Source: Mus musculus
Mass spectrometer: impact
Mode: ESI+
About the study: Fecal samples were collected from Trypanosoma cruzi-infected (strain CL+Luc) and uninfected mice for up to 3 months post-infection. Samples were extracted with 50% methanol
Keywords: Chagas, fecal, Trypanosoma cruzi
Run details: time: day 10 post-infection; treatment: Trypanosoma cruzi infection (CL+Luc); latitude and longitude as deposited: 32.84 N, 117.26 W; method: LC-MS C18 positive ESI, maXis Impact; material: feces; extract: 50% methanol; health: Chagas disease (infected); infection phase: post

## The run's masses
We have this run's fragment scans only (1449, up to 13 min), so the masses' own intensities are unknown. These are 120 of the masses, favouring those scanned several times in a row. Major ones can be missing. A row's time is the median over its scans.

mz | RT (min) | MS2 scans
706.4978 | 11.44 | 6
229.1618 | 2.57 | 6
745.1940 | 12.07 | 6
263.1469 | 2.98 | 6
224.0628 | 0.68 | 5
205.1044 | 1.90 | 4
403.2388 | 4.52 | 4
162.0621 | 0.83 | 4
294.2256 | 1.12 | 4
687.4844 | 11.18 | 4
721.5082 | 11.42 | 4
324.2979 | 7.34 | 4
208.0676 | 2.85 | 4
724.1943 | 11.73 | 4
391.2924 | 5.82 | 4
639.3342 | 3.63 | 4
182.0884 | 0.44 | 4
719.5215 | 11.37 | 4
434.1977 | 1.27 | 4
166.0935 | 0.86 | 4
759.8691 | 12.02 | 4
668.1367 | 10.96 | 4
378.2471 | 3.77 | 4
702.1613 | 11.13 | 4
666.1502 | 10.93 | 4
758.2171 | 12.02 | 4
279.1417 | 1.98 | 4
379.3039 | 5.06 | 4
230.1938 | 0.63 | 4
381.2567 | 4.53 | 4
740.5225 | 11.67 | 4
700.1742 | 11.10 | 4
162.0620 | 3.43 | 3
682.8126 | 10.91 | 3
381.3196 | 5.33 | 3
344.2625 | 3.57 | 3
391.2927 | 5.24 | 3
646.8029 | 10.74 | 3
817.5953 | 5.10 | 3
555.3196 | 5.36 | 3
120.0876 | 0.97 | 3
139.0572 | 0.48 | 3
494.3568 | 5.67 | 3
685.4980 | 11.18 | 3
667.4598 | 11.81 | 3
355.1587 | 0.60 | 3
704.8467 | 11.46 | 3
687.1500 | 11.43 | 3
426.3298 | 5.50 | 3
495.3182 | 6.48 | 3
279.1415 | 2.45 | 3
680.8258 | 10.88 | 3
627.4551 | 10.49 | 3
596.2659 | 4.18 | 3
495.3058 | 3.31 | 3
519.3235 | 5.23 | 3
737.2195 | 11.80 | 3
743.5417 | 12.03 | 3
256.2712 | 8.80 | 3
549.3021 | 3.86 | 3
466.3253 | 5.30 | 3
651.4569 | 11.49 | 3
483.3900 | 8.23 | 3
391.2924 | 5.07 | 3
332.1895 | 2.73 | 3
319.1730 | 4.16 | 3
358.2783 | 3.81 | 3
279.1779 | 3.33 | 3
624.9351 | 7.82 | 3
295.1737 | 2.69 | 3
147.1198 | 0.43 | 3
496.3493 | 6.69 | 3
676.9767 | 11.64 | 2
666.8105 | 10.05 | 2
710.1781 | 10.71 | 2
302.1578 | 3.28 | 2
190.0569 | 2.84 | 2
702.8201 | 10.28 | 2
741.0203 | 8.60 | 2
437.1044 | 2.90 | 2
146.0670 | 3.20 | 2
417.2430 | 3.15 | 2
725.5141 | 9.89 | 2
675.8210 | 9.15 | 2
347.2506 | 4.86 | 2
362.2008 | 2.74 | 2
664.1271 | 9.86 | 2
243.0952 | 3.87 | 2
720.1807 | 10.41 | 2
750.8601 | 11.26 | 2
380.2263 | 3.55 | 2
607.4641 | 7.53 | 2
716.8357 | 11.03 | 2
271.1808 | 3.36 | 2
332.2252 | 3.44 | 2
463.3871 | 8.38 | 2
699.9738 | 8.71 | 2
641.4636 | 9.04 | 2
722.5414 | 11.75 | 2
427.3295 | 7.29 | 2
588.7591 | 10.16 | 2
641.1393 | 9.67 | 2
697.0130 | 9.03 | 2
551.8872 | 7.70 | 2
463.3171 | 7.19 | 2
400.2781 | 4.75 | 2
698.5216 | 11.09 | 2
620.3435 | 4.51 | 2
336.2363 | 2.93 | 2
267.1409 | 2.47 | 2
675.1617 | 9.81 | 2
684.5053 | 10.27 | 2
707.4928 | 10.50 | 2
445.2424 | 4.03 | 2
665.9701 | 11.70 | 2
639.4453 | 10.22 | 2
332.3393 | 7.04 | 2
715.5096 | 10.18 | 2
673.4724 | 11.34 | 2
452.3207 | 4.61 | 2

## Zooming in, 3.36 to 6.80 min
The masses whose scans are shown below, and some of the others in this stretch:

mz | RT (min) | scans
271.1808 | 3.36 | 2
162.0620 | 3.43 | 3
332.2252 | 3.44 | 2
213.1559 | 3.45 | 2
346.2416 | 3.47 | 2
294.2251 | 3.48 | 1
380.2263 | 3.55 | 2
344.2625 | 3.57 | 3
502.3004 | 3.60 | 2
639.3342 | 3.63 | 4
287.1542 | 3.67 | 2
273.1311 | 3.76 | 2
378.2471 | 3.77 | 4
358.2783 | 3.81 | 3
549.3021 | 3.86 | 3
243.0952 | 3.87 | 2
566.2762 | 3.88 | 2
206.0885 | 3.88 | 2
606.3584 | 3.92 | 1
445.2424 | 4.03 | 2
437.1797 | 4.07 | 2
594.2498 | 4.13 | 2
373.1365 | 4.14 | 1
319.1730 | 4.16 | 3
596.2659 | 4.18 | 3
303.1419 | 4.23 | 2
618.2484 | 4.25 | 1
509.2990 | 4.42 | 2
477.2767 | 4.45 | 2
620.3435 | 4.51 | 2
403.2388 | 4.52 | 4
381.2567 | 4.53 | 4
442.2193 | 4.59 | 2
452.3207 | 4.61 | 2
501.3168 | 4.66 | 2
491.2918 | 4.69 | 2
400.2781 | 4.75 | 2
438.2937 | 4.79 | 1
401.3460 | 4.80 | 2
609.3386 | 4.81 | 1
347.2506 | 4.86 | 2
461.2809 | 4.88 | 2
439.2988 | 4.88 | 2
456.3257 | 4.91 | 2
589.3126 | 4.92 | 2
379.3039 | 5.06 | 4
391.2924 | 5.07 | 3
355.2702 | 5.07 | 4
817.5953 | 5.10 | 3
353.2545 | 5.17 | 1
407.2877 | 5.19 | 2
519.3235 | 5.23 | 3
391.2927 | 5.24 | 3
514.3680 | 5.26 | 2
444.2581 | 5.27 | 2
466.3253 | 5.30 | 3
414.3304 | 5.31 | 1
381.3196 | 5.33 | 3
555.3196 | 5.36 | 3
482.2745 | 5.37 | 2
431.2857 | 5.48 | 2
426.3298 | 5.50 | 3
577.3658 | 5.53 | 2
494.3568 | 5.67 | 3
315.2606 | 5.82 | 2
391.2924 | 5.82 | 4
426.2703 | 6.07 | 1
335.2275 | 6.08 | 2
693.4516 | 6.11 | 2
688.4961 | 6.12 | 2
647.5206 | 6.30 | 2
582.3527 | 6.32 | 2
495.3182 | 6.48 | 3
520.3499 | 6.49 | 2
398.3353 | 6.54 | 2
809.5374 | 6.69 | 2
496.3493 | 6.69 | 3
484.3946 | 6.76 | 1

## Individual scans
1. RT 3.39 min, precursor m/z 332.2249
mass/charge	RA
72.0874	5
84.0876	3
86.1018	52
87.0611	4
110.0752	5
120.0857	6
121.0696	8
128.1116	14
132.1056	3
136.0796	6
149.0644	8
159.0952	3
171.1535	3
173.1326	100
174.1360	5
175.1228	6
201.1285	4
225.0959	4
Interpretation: Tentative composition C20H30NO3+. This spectrum alone may not be enough to confirm it. (p = 0.75).
Annotated peaks:
- 173.1326 C13H17+ (C7H13NO3 lost)
- 201.1285 C14H17O+ (C6H13NO2 lost)

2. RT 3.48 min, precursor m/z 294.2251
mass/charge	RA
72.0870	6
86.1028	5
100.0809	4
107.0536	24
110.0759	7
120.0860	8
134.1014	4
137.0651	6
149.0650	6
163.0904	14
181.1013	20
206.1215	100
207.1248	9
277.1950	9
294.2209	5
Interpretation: Formula candidates: C13H32N3O2S+, score 0.29.

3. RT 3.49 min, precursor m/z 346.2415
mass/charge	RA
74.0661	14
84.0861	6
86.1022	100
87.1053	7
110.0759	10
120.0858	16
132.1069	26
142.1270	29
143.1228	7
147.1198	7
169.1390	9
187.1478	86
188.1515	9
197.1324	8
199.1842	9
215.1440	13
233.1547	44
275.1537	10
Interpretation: Tentative composition C21H32NO3+. This scan alone may not settle the call. Some main peaks are unassigned, so the spectrum may be mixed.

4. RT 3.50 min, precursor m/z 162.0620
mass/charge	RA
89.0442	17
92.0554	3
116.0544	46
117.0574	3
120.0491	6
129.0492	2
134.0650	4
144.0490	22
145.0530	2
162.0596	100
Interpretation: Ion C6H12NO2S+, likely [M+H]+ of C6H11NO2S; structure open. (p = 0.85).
Annotated peaks:
- 116.0544 C5H10NS+ (CH2O2 lost)
- 120.0491 C4H10NOS+ (C2H2O lost)
- 134.0650 C5H12NOS+ (CO lost)
- 144.0490 C6H10NOS+ (H2O lost)
- 162.0596 precursor

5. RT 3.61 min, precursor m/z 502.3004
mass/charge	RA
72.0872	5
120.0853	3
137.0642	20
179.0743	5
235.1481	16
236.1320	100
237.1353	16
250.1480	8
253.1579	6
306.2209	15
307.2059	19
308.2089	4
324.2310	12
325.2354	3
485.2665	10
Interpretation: Formula candidates: C29H44NO4S+, score 0.21.

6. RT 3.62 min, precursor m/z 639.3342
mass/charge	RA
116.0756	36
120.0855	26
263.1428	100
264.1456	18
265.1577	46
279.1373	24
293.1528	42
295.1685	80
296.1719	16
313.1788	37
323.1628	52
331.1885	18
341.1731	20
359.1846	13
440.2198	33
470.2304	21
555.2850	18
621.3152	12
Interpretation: Tentative composition C30H47N4O11+. (p = 0.64).
Ranked candidates for C30H46N4O11 [M+H]+:
- CC(C)CC(NC(=O)C(NCC(=O)C(O)C(O)C(O)CO)C(C)O)C(=O)NC(Cc1ccccc1)C(=O)N1CCCC1C(=O)O (in silico) 14%
- something else 86%
Annotated peaks:
- 265.1577 C14H21N2O3+
- 323.1628 C16H23N2O5+
- 331.1885 C15H27N2O6+
- 341.1731 C16H25N2O6+
- 621.3152 C30H45N4O10+ (H2O lost)

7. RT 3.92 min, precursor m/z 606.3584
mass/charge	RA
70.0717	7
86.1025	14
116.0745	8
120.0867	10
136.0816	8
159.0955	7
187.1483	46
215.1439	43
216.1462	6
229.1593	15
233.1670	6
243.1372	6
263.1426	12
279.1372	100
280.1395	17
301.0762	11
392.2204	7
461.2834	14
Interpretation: Ion C30H48N5O8+, likely [M+H]+ of C30H47N5O8; structure open. (p = 0.86). Class: Polypeptides.
Annotated peaks:
- 187.1483 C14H19+
- 215.1439 C15H19O+
- 229.1593 C16H21O+
- 392.2204 C20H30N3O5+
- 461.2834 C29H37N2O3+

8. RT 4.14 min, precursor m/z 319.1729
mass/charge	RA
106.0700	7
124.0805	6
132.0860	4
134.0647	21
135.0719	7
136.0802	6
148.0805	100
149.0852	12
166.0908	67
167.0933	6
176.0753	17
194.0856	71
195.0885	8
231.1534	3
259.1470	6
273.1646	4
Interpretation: Formula candidates: C14H27N2O4S+, score 0.15.

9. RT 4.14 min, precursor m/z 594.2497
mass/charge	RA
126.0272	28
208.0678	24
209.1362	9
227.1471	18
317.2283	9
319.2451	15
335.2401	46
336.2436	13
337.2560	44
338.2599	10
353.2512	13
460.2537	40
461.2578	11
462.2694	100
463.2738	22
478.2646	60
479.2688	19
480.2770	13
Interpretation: Tentative composition C26H44NO10S2+. (p = 0.64). Class: Steroids and steroid derivatives.
Annotated peaks:
- 209.1362 C13H21S+
- 227.1471 C13H23OS+
- 317.2283 C24H29+

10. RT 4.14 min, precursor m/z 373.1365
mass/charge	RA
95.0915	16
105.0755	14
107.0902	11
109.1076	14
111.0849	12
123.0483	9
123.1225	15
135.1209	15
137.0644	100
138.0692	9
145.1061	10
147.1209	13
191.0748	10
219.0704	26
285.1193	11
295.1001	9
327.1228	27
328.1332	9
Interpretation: Likely calcium adduct ion: CaC12H29O10+. (p = 0.51)

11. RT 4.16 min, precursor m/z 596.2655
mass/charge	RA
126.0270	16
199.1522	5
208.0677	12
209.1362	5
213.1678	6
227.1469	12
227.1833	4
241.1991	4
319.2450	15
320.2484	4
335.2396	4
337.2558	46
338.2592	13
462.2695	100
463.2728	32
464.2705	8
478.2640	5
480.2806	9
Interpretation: Tentatively 3-Sulfocholyltaurine, CC(CCC(=O)NCCS(=O)(=O)O)C1CCC2C3C(O)CC4CC(OS(=O)(=O)O)CCC4(C)C3CC(O)C12C or a related isomer (C26H45NO10S2, [M+H]+). (p = 0.53). Class: Steroids and steroid derivatives.
Ranked candidates for C26H45NO10S2 [M+H]+:
- 3-Sulfocholyltaurine, CC(CCC(=O)NCCS(=O)(=O)O)C1CCC2C3C(O)CC4CC(OS(=O)(=O)O)CCC4(C)C3CC(O)C12C 40%
- CC(CCC(=O)NCCS(=O)(=O)O)C1CCC2C3C(OS(=O)(=O)O)CC4CC(O)CCC4(C)C3CC(O)C12C 13%
- CC(CCC(=O)NCCS(=O)(=O)O)C1CCC2C3C(OS(=O)(=O)O)C(O)C4CC(O)CCC4(C)C3CCC12C 6%
- something else 41%
Annotated peaks:
- 199.1522 C12H23S+
- 209.1362 C13H21S+
- 213.1678 C13H25S+
- 227.1469 C13H23OS+
- 227.1833 C14H27S+

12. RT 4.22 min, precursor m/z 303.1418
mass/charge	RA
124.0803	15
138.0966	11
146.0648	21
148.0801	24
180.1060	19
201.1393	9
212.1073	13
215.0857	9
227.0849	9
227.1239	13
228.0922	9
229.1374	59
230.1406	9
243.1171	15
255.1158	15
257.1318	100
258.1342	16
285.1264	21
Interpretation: Tentative composition C13H23N2O4S+. This scan alone may not settle the call. (p = 0.66).
Annotated peaks:
- 146.0648 C6H12NOS+ (C7H11NO3 lost)
- 148.0801 C6H14NOS+ (C7H9NO3 lost)
- 180.1060 C7H18NO2S+ (C6H5NO2 lost)
- 201.1393 C13H17N2+
- 215.0857 C9H15N2O2S+ (C4H8O2 lost)
- 227.0849 C10H15N2O2S+ (C3H8O2 lost)
- 227.1239 C11H19N2OS+ (C2H4O3 lost)
- 229.1374 C11H21N2OS+ (C2H2O3 lost)
- 243.1171 C11H19N2O2S+ (C2H4O2 lost)
- 255.1158 C12H19N2O2S+ (CH4O2 lost)
- 257.1318 C12H21N2O2S+ (CH2O2 lost)
- 285.1264 C13H21N2O3S+ (H2O lost)

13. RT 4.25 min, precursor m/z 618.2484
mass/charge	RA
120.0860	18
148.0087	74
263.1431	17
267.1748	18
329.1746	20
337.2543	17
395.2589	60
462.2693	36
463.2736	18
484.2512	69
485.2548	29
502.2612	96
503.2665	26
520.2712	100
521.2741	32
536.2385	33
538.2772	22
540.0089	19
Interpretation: Comes out with scan 11, and the two masses fit one molecule, C26H45NO10S2, as [M+H]+ there and [M+Na]+ here. From this scan alone: Tentative composition C26H46NNaO10PS+. (p = 0.58).
Ranked candidates for C26H46NO10PS [M+Na]+:
- CC(CCC(=O)NCCS(=O)(=O)O)C1CCC2C3C(O)CC4CC(OP(=O)(O)O)CCC4(C)C3CC(O)C12C 14%
- something else 86%
Annotated peaks:
- 120.0860 C5H14NS+

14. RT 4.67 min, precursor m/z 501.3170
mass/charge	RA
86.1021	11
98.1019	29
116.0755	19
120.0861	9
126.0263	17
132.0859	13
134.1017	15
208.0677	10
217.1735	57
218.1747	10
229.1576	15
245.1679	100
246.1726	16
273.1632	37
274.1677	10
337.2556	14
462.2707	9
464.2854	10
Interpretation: Formula candidates: C29H45N2O3S+, score 0.13.

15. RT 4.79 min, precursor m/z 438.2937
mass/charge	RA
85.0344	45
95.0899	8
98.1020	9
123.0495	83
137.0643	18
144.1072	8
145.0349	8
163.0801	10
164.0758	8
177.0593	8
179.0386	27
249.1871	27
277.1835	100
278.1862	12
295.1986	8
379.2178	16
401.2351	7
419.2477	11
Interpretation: Mass differences fit C3H9N to 379.2178.

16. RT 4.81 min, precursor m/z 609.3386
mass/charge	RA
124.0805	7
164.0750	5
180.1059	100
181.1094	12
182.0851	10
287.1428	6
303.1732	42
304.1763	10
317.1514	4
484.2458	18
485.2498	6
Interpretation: Ion C33H45N4O7+, likely [M+H]+ of C33H44N4O7; structure open.

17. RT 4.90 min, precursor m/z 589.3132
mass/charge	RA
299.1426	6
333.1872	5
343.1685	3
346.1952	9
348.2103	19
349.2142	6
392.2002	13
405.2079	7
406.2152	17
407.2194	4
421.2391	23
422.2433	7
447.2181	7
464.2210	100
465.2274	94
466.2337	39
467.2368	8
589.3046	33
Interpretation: Formula candidates: C31H45N2O9+, score 0.11.

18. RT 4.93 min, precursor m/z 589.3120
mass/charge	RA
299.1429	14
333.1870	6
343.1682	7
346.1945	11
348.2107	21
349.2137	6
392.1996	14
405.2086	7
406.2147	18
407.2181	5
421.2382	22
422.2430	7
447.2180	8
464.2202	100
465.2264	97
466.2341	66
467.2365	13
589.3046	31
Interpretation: Formula candidates: C26H45N4O11+, score 0.11.

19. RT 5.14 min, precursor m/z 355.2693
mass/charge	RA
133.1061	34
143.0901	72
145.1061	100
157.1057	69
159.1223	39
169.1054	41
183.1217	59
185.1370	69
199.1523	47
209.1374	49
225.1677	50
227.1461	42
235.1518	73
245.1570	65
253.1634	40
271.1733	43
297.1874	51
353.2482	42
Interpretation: Formula candidates: C21H39O2S+, score 0.58. If C21H39O2S+: assigned product ions: 297.1874 C17H29O2S+, 271.1733 C15H27O2S+, 253.1634 C15H25OS+, 245.1570 C13H25O2S+, 227.1461 C13H23OS+, 225.1677 C14H25S+, 209.1374 C13H21S+, 199.1523 C12H23S+, 185.1370 C11H21S+, 183.1217 C11H19S+, 169.1054 C10H17S+, 159.1223 C9H19S+, 157.1057 C9H17S+, 145.1061 C8H17S+, 143.0901 C8H15S+, 133.1061 C7H17S+.

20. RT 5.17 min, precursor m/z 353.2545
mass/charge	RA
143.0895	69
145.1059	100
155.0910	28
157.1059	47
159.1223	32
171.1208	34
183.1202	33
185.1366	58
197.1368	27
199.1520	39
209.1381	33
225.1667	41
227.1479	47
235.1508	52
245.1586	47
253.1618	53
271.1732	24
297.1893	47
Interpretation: Formula candidates: C21H37O2S+, score 0.43.

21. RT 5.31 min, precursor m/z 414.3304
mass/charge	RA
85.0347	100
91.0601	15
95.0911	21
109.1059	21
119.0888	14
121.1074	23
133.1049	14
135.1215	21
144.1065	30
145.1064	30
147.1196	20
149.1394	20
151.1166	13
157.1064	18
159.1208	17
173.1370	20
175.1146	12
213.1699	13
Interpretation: Fragments with one fitting formula: 149.1394 C5H17N4O+.

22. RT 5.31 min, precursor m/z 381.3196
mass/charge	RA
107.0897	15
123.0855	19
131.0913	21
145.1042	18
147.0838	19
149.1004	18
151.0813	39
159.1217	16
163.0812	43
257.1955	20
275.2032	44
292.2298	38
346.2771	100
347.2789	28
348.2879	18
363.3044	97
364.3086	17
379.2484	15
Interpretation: Unknown.

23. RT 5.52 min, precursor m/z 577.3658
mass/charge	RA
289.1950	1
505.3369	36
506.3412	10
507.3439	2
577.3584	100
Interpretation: Formula candidates: C33H54O6P+, score 0.12.

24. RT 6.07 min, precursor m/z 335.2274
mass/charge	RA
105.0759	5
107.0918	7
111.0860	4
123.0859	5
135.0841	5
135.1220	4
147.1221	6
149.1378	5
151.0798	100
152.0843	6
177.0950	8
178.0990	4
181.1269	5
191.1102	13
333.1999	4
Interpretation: Formula candidates: C17H35O4S+, score 0.46.

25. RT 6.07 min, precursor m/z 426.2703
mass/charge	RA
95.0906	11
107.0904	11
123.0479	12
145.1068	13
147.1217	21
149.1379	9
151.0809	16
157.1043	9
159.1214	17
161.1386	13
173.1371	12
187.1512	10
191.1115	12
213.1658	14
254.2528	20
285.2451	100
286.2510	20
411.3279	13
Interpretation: Tentative composition C26H36NO4+. This scan alone may not settle the call. Some main peaks are unassigned, so the spectrum may be mixed.

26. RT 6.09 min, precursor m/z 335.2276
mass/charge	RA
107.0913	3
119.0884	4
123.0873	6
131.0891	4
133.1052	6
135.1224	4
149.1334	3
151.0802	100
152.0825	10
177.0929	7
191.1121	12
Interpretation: Formula candidates: C17H35O4S+, score 0.38.

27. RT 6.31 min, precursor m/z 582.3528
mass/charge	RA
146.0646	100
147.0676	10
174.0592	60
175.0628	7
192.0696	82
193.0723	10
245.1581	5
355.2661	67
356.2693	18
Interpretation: Tentative composition C30H50N3O6S+. What was isolated is the M+2 isotope of that ion. (p = 0.53)

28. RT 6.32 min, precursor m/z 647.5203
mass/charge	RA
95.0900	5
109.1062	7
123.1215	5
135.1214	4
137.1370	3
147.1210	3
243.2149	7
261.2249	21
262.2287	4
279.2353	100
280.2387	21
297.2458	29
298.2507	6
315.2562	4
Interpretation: Tentative composition C36H71O9+. (p = 0.57).
Annotated peaks:
- 261.2249 C18H29O+
- 279.2353 C18H31O2+
- 297.2458 C18H33O3+

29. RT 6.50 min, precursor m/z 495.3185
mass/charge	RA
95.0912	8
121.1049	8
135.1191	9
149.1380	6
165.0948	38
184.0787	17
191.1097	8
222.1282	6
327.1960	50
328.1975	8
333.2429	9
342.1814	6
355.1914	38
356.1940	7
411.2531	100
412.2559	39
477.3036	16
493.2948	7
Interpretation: Fragments with one fitting formula: 135.1191 C10H15+.

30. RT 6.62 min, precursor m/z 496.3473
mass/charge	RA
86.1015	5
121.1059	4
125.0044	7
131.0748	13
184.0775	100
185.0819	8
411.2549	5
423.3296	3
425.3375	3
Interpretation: Tentative composition C24H51NO7P+. (p = 0.87). Class: Glycerophospholipids.
Annotated peaks:
- 184.0775 C12H10NO+
- 411.2549 C19H40O7P+ (C5H11N lost)

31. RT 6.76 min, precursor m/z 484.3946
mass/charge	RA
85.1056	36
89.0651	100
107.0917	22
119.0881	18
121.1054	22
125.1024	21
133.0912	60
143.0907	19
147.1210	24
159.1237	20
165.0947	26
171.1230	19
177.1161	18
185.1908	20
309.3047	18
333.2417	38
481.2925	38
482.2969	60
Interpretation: Fragments with one fitting formula: 159.1237 C6H15N4O+.

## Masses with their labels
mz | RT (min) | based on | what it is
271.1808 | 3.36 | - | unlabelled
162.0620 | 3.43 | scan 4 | probably C6H11NO2S [M+H]+
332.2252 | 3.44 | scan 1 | tentatively C20H30NO3+
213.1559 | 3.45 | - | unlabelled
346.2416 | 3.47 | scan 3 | tentatively C21H32NO3+ (the spectrum may be mixed)
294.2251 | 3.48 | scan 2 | unlabelled
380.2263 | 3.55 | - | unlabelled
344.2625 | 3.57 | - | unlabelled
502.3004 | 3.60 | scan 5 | unlabelled
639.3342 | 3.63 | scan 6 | tentatively C30H47N4O11+
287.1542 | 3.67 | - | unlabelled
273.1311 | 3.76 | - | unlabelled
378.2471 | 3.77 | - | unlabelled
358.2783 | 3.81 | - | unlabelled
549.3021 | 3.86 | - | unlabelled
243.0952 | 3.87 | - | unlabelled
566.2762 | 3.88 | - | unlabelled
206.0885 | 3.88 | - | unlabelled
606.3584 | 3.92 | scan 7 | probably C30H47N5O8 [M+H]+
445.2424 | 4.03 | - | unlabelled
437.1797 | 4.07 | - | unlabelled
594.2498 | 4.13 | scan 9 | tentatively C26H44NO10S2+
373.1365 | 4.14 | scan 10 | probably a calcium adduct ion
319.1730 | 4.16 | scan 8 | unlabelled
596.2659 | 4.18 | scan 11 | tentatively 3-Sulfocholyltaurine or an isomer, C26H45NO10S2 [M+H]+
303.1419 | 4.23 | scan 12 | tentatively C13H23N2O4S+
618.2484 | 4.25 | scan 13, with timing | tentatively C26H46NNaO10PS+, though it may just be [M+Na]+ of the molecule that gives 596.2659 (tentatively 3-Sulfocholyltaurine or an isomer)
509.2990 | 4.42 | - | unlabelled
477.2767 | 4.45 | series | probably a PEG-type polymer or detergent, one of a series 44.026 Da apart in neutral mass
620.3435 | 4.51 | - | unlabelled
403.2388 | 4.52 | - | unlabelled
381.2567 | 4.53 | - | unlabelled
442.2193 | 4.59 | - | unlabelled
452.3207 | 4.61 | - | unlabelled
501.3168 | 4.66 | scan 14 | unlabelled
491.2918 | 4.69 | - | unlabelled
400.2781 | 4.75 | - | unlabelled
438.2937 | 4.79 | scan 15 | unlabelled
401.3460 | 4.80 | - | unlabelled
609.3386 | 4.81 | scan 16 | probably C33H44N4O7 [M+H]+
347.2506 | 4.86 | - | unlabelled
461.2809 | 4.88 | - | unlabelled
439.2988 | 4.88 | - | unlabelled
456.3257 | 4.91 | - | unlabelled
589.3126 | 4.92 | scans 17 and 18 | unlabelled
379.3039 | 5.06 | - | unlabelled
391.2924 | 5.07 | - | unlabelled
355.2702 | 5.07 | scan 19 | unlabelled
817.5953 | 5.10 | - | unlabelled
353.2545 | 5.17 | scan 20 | unlabelled
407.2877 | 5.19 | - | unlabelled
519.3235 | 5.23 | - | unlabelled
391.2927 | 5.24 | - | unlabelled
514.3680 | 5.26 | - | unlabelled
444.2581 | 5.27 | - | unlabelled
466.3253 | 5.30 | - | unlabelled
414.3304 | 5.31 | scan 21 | unlabelled
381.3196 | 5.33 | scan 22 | unlabelled
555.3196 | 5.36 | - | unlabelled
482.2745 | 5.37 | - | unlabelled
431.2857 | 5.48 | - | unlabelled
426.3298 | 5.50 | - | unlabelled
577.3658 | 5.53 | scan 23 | unlabelled
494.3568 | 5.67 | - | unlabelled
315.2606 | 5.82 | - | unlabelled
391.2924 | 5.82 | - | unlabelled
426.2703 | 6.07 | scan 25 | tentatively C26H36NO4+ (the spectrum may be mixed)
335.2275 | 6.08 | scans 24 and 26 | unlabelled
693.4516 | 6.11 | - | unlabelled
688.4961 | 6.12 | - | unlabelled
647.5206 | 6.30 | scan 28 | tentatively C36H71O9+
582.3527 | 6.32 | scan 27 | perhaps an isotope peak of C30H50N3O6S+
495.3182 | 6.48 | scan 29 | unlabelled
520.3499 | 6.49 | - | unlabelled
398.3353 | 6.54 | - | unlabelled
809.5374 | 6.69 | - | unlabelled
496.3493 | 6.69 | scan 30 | tentatively C24H51NO7P+
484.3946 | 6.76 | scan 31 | unlabelled